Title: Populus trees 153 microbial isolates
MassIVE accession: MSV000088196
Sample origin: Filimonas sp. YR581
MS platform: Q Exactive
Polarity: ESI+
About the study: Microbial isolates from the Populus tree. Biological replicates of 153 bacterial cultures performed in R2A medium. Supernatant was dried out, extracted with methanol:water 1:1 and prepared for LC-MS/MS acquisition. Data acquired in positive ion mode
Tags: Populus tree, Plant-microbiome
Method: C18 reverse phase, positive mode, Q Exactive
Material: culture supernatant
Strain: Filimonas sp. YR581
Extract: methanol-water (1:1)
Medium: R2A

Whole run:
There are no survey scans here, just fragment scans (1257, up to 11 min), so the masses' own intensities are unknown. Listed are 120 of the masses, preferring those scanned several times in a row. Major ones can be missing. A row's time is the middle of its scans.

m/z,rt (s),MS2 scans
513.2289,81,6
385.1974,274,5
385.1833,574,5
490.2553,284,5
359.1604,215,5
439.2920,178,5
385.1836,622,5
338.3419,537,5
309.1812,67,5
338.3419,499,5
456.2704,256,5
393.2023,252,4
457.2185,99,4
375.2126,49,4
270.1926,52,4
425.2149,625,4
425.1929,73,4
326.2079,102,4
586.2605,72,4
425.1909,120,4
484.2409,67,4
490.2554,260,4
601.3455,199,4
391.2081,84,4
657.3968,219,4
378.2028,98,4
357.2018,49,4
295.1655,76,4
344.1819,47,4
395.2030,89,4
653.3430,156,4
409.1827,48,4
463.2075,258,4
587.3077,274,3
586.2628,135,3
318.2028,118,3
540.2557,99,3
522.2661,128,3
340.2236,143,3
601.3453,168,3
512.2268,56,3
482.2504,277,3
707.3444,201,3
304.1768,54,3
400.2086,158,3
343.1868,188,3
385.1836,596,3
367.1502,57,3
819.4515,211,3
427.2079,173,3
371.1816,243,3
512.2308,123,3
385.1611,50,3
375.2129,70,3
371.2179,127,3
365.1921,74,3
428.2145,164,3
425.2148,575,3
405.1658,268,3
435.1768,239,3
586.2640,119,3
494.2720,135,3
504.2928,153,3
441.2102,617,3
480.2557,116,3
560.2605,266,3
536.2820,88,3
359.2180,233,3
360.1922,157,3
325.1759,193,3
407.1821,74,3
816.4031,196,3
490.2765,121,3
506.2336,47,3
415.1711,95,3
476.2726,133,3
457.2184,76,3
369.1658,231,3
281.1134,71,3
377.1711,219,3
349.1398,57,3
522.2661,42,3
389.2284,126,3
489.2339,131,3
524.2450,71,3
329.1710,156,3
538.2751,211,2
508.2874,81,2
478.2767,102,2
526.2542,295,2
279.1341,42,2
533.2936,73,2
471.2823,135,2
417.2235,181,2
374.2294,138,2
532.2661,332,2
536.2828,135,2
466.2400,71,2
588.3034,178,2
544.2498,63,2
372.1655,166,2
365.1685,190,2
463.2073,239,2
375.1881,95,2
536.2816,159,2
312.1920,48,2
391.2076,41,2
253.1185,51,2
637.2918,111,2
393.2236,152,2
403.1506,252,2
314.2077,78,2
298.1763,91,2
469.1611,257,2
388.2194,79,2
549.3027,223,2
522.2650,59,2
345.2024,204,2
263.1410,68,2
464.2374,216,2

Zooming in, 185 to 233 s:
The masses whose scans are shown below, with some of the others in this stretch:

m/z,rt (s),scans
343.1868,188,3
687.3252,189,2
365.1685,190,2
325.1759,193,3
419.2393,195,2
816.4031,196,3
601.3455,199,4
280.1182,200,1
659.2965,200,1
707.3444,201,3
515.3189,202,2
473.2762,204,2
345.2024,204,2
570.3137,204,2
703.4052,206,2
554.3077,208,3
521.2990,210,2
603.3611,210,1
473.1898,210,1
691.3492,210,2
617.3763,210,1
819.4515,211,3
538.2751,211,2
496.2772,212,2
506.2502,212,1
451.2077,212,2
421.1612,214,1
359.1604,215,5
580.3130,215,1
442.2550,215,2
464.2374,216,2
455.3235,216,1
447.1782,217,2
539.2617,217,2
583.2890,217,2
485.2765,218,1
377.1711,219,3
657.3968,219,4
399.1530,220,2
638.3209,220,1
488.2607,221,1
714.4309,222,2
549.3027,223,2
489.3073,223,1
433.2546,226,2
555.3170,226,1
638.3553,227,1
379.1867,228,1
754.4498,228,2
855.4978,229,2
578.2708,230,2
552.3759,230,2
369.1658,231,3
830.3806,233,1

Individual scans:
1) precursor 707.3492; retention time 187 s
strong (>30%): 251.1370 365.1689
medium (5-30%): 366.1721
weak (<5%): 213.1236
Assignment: Tentative composition C32H52N4NaO12+.
Peaks:
365.1689 C16H26N2NaO6+
251.1370 C11H20N2NaO3+
213.1236 C10H17N2O3+

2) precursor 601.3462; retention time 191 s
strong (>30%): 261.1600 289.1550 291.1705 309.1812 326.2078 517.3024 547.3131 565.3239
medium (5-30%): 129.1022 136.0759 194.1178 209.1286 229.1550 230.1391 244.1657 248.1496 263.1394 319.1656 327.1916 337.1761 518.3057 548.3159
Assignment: Ion C28H49N4O10+, likely [M+H]+ of C28H48N4O10; structure open.
Peaks:
565.3239 C28H45N4O8+ loss of 2 H2O
547.3131 C28H43N4O7+ loss of 3 H2O
337.1761 C17H25N2O5+
327.1916 C16H27N2O5+
326.2078 C16H28N3O4+
319.1656 C17H23N2O4+
309.1812 C16H25N2O4+
291.1705 C16H23N2O3+
289.1550 C16H21N2O3+
263.1394 C14H19N2O3+
261.1600 C15H21N2O2+
248.1496 C11H22NO5+
244.1657 C11H22N3O3+
230.1391 C11H20NO4+
229.1550 C11H21N2O3+
209.1286 C11H17N2O2+
194.1178 C11H16NO2+

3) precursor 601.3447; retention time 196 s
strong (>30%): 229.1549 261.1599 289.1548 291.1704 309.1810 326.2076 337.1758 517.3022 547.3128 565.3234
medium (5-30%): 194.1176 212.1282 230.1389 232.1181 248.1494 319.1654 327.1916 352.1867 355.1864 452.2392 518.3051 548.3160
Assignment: Ion C28H49N4O10+, likely [M+H]+ of C28H48N4O10; structure open.
Peaks:
565.3234 C28H45N4O8+ loss of 2 H2O
547.3128 C28H43N4O7+ loss of 3 H2O
452.2392 C22H34N3O7+
355.1864 C17H27N2O6+
352.1867 C17H26N3O5+
337.1758 C17H25N2O5+
327.1916 C16H27N2O5+
326.2076 C16H28N3O4+
319.1654 C17H23N2O4+
309.1810 C16H25N2O4+
291.1704 C16H23N2O3+
289.1548 C16H21N2O3+
261.1599 C15H21N2O2+
248.1494 C11H22NO5+
232.1181 C10H18NO5+
230.1389 C11H20NO4+
229.1549 C11H21N2O3+
212.1282 C11H18NO3+
194.1176 C11H16NO2+

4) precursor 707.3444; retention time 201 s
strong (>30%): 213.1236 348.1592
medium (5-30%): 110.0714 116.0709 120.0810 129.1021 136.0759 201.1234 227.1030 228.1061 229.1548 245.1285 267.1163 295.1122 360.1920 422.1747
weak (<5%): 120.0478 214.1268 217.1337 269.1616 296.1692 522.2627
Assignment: Ion C33H51N6O9S+, likely [M+H]+ of C33H50N6O9S; structure open.
Peaks:
522.2627 C26H40N3O6S+
422.1747 C20H28N3O5S+
269.1616 C12H21N4O3+
245.1285 C14H17N2O2+
229.1548 C11H21N2O3+
227.1030 C10H15N2O4+
217.1337 C13H17N2O+
213.1236 C10H17N2O3+
201.1234 C9H17N2O3+
120.0478 C4H10NOS+
116.0709 C5H10NO2+
110.0714 C5H8N3+
Candidates for C33H50N6O9S [M+H]+, with the chance of each:
11% CC(C)C(NC(=O)C(N)C(C)O)C(=O)NC(CCS(C)=O)C(=O)NC(Cc1ccccc1)C(=O)N1CCCC1C(=O)N1CCCC1C(=O)O (in silico)
89% other

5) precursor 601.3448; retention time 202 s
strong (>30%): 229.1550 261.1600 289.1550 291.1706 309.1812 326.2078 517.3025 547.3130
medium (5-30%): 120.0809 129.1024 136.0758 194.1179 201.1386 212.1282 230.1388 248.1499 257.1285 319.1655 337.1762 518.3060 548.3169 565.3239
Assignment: Ion C28H49N4O10+, likely [M+H]+ of C28H48N4O10; structure open.
Peaks:
565.3239 C28H45N4O8+ loss of 2 H2O
547.3130 C28H43N4O7+ loss of 3 H2O
337.1762 C17H25N2O5+
326.2078 C16H28N3O4+
319.1655 C17H23N2O4+
309.1812 C16H25N2O4+
291.1706 C16H23N2O3+
289.1550 C16H21N2O3+
261.1600 C15H21N2O2+
257.1285 C15H17N2O2+
248.1499 C11H22NO5+
230.1388 C11H20NO4+
229.1550 C11H21N2O3+
212.1282 C11H18NO3+
201.1386 C13H17N2+
194.1179 C11H16NO2+

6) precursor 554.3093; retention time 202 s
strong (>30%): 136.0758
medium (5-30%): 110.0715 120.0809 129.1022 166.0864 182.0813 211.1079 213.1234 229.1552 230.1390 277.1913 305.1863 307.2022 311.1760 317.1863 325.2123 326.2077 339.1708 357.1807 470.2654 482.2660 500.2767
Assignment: By mass alone: 110.0715 C5H8N3+.

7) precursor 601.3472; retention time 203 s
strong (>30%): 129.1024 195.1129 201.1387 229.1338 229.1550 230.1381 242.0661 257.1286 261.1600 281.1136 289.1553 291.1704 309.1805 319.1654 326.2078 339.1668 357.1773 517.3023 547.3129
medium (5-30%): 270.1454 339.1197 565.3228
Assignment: Tentative composition C28H49N4O10+. This scan alone may not settle the call.
Peaks:
565.3228 C28H45N4O8+ loss of 2 H2O
547.3129 C28H43N4O7+ loss of 3 H2O
339.1668 C15H23N4O5+
339.1197 C15H19N2O7+
326.2078 C16H28N3O4+
319.1654 C17H23N2O4+
309.1805 C16H25N2O4+
291.1704 C16H23N2O3+
289.1553 C16H21N2O3+
281.1136 C13H17N2O5+
270.1454 C12H20N3O4+
261.1600 C15H21N2O2+
257.1286 C15H17N2O2+
242.0661 C10H12NO6+
230.1381 C11H20NO4+
229.1550 C11H21N2O3+
229.1338 C14H17N2O+
201.1387 C13H17N2+
195.1129 C10H15N2O2+

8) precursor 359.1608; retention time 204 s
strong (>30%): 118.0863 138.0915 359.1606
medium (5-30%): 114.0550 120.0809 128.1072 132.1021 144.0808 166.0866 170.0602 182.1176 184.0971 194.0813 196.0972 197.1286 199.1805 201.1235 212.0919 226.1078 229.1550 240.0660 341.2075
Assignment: Tentative composition C19H23N2O5+.
Peaks:
359.1606 C19H23N2O5+ (precursor)
240.0660 C14H10NO3+
226.1078 C11H16NO4+
212.0919 C10H14NO4+
201.1235 C9H17N2O3+
197.1286 C10H17N2O2+
196.0972 C10H14NO3+
194.0813 C10H12NO3+
184.0971 C9H14NO3+
182.1176 C10H16NO2+
170.0602 C11H8NO+
166.0866 C9H12NO2+
144.0808 C10H10N+
138.0915 C8H12NO+
132.1021 C6H14NO2+
128.1072 C7H14NO+
118.0863 C5H12NO2+
114.0550 C5H8NO2+

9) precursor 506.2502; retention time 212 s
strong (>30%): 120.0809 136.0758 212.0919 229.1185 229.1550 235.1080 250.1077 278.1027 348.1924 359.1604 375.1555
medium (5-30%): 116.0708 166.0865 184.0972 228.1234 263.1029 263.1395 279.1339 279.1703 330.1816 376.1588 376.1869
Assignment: Tentative composition C25H36N3O8+. This scan alone may not settle the call.
Peaks:
376.1869 C19H26N3O5+
375.1555 C19H23N2O6+
359.1604 C19H23N2O5+
348.1924 C18H26N3O4+
330.1816 C18H24N3O3+
279.1703 C15H23N2O3+
279.1339 C14H19N2O4+
278.1027 C14H16NO5+
263.1395 C14H19N2O3+
263.1029 C13H15N2O4+
250.1077 C13H16NO4+
235.1080 C12H15N2O3+
229.1550 C11H21N2O3+
229.1185 C10H17N2O4+
228.1234 C11H18NO4+
212.0919 C10H14NO4+
184.0972 C9H14NO3+
166.0865 C9H12NO2+
116.0708 C5H10NO2+

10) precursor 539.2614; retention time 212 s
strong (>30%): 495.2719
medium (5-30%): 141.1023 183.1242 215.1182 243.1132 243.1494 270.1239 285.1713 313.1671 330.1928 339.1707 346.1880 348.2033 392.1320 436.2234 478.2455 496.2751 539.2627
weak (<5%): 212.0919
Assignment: Ion C27H35N6O6+, likely [M+H]+ of C27H34N6O6; structure open. Class: Carboxylic acids and derivatives.
Peaks:
539.2627 C27H35N6O6+ (precursor)
495.2719 C26H35N6O4+ loss of CO2
478.2455 C26H32N5O4+ loss of CH3NO2
436.2234 C25H30N3O4+
348.2033 C17H26N5O3+
346.1880 C17H24N5O3+
339.1707 C20H23N2O3+
330.1928 C17H24N5O2+
313.1671 C17H21N4O2+
285.1713 C16H21N4O+
270.1239 C15H16N3O2+
243.1494 C15H19N2O+
243.1132 C14H15N2O2+
215.1182 C13H15N2O+
212.0919 C10H14NO4+
183.1242 C8H15N4O+
141.1023 C7H13N2O+

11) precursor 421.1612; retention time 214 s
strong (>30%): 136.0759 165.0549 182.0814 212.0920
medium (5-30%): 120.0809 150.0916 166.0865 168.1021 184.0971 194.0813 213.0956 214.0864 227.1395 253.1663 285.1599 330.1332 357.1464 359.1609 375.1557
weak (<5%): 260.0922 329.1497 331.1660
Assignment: Tentative composition C20H25N2O8+.
Peaks:
375.1557 C19H23N2O6+ loss of CH2O2
359.1609 C19H23N2O5+ loss of CH2O3
331.1660 C18H23N2O4+ loss of C2H2O4
330.1332 C18H20NO5+ loss of C2H5NO3
329.1497 C18H21N2O4+ loss of C2H4O4
285.1599 C17H21N2O2+
260.0922 C14H14NO4+
227.1395 C11H19N2O3+
214.0864 C13H12NO2+
212.0920 C10H14NO4+
194.0813 C10H12NO3+
184.0971 C9H14NO3+
182.0814 C9H12NO3+
168.1021 C9H14NO2+
166.0865 C9H12NO2+
165.0549 C9H9O3+
150.0916 C9H12NO+

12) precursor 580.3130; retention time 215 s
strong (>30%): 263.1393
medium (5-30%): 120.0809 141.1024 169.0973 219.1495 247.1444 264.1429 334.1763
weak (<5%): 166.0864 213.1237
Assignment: Ion C31H42N5O6+, likely [M+H]+ of C31H41N5O6; structure open. Class: Polypeptides.
Peaks:
334.1763 C17H24N3O4+
263.1393 C14H19N2O3+
247.1444 C14H19N2O2+
219.1495 C13H19N2O+
213.1237 C10H17N2O3+
169.0973 C8H13N2O2+
166.0864 C9H12NO2+
141.1024 C7H13N2O+
Candidates for C31H41N5O6 [M+H]+, with the chance of each:
21% CC(NC(=O)C(NC(=O)C(N)Cc1ccccc1)C(C)C)C(=O)N1CCCC1C(=O)NC(Cc1ccccc1)C(=O)O (in silico)
79% other

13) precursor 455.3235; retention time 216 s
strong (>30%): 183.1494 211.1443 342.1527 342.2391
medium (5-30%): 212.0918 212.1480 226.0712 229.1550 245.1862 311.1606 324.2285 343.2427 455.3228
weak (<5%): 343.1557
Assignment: Ion C23H43N4O5+, likely [M+H]+ of C23H42N4O5; structure open.
Peaks:
455.3228 C23H43N4O5+ (precursor)
342.2391 C17H32N3O4+
324.2285 C17H30N3O3+
311.1606 C15H23N2O5+
245.1862 C12H25N2O3+
229.1550 C11H21N2O3+
226.0712 C10H12NO5+
212.0918 C10H14NO4+
211.1443 C11H19N2O2+
183.1494 C10H19N2O+

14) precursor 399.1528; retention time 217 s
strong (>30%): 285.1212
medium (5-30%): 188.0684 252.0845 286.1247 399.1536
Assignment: Ion C19H24N2NaO6+, likely [M+Na]+ of C19H24N2O6; structure open.
Peaks:
399.1536 C19H24N2NaO6+ (precursor)
285.1212 C14H18N2NaO3+
252.0845 C10H15NNaO5+
188.0684 C9H11NNaO2+

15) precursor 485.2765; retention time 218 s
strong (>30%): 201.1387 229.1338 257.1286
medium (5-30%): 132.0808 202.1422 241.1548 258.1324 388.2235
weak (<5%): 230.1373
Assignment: Ion C26H37N4O5+, likely [M+H]+ of C26H36N4O5; structure open. Class: Carboxylic acids and derivatives.
Peaks:
388.2235 C21H30N3O4+ loss of C5H7NO
257.1286 C15H17N2O2+
241.1548 C12H21N2O3+
229.1338 C14H17N2O+
201.1387 C13H17N2+
132.0808 C9H10N+

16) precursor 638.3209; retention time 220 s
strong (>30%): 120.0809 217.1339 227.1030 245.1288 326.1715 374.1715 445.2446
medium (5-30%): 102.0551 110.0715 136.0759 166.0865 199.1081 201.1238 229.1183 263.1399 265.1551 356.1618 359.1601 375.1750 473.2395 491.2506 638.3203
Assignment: Ion C33H44N5O8+, likely [M+H]+ of C33H43N5O8; structure open.
Peaks:
638.3203 C33H44N5O8+ (precursor)
491.2506 C24H35N4O7+
473.2395 C24H33N4O6+
445.2446 C23H33N4O5+
374.1715 C19H24N3O5+
359.1601 C19H23N2O5+
356.1618 C19H22N3O4+
326.1715 C15H24N3O5+
265.1551 C14H21N2O3+
263.1399 C14H19N2O3+
245.1288 C14H17N2O2+
229.1183 C10H17N2O4+
227.1030 C10H15N2O4+
217.1339 C13H17N2O+
201.1238 C9H17N2O3+
199.1081 C9H15N2O3+
166.0865 C9H12NO2+
110.0715 C5H8N3+
102.0551 C4H8NO2+
Candidates for C33H43N5O8 [M+H]+, with the chance of each:
22% CC(C)C(NC(=O)C(CCC(=O)O)NC(=O)C1CCCN1C(=O)C(N)Cc1ccccc1)C(=O)NC(Cc1ccccc1)C(=O)O (in silico)
78% other

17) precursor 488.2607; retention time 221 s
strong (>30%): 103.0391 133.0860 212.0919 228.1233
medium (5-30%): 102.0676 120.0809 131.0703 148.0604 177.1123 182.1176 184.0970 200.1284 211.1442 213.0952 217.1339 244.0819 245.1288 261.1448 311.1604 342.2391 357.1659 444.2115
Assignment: Ion C22H38N3O9+, likely [M+H]+ of C22H37N3O9; structure open. Class: Carboxylic acids and derivatives.
Peaks:
357.1659 C16H25N2O7+
342.2391 C17H32N3O4+
311.1604 C15H23N2O5+
261.1448 C11H21N2O5+
245.1288 C14H17N2O2+
244.0819 C10H14NO6+
228.1233 C11H18NO4+
217.1339 C13H17N2O+
212.0919 C10H14NO4+
211.1442 C11H19N2O2+
200.1284 C10H18NO3+
184.0970 C9H14NO3+
182.1176 C10H16NO2+
177.1123 C8H17O4+
148.0604 C5H10NO4+
133.0860 C6H13O3+
131.0703 C6H11O3+
103.0391 C4H7O3+

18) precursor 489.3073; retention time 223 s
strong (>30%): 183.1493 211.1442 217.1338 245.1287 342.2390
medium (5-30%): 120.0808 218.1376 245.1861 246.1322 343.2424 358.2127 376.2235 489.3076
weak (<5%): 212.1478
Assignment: Ion C26H41N4O5+, likely [M+H]+ of C26H40N4O5; structure open. Class: Polypeptides.
Peaks:
489.3076 C26H41N4O5+ (precursor)
376.2235 C20H30N3O4+
358.2127 C20H28N3O3+
342.2390 C17H32N3O4+
245.1861 C12H25N2O3+
245.1287 C14H17N2O2+
217.1338 C13H17N2O+
211.1442 C11H19N2O2+
183.1493 C10H19N2O+

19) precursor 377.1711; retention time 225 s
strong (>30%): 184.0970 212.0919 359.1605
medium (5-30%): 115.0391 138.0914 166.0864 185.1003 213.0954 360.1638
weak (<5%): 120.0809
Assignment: Appears at about the same time as scan 14, and together they fit one molecule, C19H24N2O6, as [M+Na]+ there and [M+H]+ here. The ion is then C19H25N2O6+.
Peaks:
359.1605 C19H23N2O5+ loss of H2O
212.0919 C10H14NO4+
184.0970 C9H14NO3+
166.0864 C9H12NO2+
138.0914 C8H12NO+
115.0391 C5H7O3+
Candidates for C19H24N2O6 [M+H]+, with the chance of each:
16% O=C(O)CCCC(=O)N1CCCC1C(=O)NC(Cc1ccccc1)C(=O)O (in silico)
84% other

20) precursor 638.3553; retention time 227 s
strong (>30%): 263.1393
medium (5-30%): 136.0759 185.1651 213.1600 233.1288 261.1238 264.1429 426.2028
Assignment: Ion C34H48N5O7+, likely [M+H]+ of C34H47N5O7; structure open. Class: Polypeptides.
Peaks:
426.2028 C23H28N3O5+
263.1393 C14H19N2O3+
261.1238 C14H17N2O3+
233.1288 C13H17N2O2+
213.1600 C11H21N2O2+
185.1651 C10H21N2O+

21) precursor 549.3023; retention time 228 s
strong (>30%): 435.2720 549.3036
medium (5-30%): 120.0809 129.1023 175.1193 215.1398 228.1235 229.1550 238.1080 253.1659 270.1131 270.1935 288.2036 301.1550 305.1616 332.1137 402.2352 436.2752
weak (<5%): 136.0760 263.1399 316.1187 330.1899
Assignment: Ion C26H41N6O7+, likely [M+H]+ of C26H40N6O7; structure open.
Peaks:
549.3036 C26H41N6O7+ (precursor)
435.2720 C21H35N6O4+
402.2352 C17H32N5O6+
332.1137 C17H18NO6+
316.1187 C17H18NO5+
305.1616 C15H21N4O3+
301.1550 C17H21N2O3+
288.2036 C12H26N5O3+
270.1935 C12H24N5O2+
270.1131 C16H16NO3+
263.1399 C14H19N2O3+
253.1659 C12H21N4O2+
229.1550 C11H21N2O3+
228.1235 C11H18NO4+
215.1398 C10H19N2O3+
175.1193 C6H15N4O2+

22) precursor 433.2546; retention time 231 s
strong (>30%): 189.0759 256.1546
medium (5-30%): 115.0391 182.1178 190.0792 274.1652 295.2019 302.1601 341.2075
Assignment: Ion C20H37N2O8+, likely [M+H]+ of C20H36N2O8; structure open. Class: Carboxylic acids and derivatives.
Peaks:
341.2075 C17H29N2O5+ loss of C3H8O3
302.1601 C14H24NO6+
295.2019 C16H27N2O3+
274.1652 C13H24NO5+
256.1546 C13H22NO4+
189.0759 C8H13O5+
182.1178 C10H16NO2+
115.0391 C5H7O3+

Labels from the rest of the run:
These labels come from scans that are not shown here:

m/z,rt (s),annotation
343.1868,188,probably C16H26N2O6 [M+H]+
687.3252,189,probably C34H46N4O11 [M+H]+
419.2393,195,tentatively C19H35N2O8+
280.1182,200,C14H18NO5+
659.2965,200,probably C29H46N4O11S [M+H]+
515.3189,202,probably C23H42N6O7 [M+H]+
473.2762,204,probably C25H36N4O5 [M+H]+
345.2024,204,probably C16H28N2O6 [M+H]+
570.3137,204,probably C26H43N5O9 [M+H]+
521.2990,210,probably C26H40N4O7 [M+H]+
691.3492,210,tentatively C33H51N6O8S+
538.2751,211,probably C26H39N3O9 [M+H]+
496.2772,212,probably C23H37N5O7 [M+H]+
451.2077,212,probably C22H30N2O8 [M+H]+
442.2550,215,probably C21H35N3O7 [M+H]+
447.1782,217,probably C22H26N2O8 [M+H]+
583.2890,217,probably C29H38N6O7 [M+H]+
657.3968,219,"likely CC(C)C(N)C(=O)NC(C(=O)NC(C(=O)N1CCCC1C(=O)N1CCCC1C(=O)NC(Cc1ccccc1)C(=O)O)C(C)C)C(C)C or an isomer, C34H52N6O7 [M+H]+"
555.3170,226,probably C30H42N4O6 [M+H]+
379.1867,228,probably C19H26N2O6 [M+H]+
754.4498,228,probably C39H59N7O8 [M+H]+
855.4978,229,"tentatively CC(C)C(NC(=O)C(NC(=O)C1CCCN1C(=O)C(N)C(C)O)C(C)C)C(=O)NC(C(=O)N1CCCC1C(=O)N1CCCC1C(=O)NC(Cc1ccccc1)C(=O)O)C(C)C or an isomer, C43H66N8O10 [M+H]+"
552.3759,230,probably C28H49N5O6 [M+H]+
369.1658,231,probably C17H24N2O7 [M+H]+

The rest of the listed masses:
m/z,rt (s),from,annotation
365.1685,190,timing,probably [M+Na]+ of the molecule that gives 343.1868 (C16H26N2O6)
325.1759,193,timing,probably [M+H-H2O]+ of the molecule that gives 343.1868 (C16H26N2O6)
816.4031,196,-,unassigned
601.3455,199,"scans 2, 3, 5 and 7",probably C28H48N4O10 [M+H]+
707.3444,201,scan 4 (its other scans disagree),probably C33H50N6O9S [M+H]+
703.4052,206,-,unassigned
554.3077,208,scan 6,unassigned
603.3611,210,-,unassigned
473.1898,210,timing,probably [M+Na]+ of the molecule that gives 451.2077 (C22H30N2O8)
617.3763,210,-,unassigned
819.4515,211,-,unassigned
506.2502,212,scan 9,tentatively C25H36N3O8+
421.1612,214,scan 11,tentatively C20H25N2O8+
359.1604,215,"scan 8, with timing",probably [M+H-H2O]+ of the molecule that gives 377.1711 (C19H24N2O6)
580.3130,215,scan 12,probably C31H41N5O6 [M+H]+
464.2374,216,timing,probably [M+Na]+ of the molecule that gives 442.2550 (C21H35N3O7)
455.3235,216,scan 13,probably C23H42N4O5 [M+H]+
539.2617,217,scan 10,probably C27H34N6O6 [M+H]+
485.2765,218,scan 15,probably C26H36N4O5 [M+H]+
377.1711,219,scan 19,probably C19H24N2O6 [M+H]+
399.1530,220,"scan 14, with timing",probably [M+Na]+ of the molecule that gives 377.1711 (C19H24N2O6)
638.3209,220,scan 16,probably C33H43N5O8 [M+H]+
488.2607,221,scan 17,probably C22H37N3O9 [M+H]+
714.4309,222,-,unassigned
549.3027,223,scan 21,probably C26H40N6O7 [M+H]+
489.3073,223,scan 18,probably C26H40N4O5 [M+H]+
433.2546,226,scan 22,probably C20H36N2O8 [M+H]+
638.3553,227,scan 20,probably C34H47N5O7 [M+H]+
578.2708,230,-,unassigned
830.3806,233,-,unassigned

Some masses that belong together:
- At 188 s, 3 masses probably come from one molecule, C16H26N2O6: 343.1868 [M+H]+, 365.1685 [M+Na]+ and 325.1759 [M+H-H2O]+.
- At 212 s, 2 masses probably come from one molecule, C22H30N2O8: 451.2077 [M+H]+ and 473.1898 [M+Na]+.
- At 215 s, 2 masses probably come from one molecule, C21H35N3O7: 442.2550 [M+H]+ and 464.2374 [M+Na]+.
- At 219 s, 3 masses probably come from one molecule, C19H24N2O6: 377.1711 [M+H]+, 399.1530 [M+Na]+ and 359.1604 [M+H-H2O]+.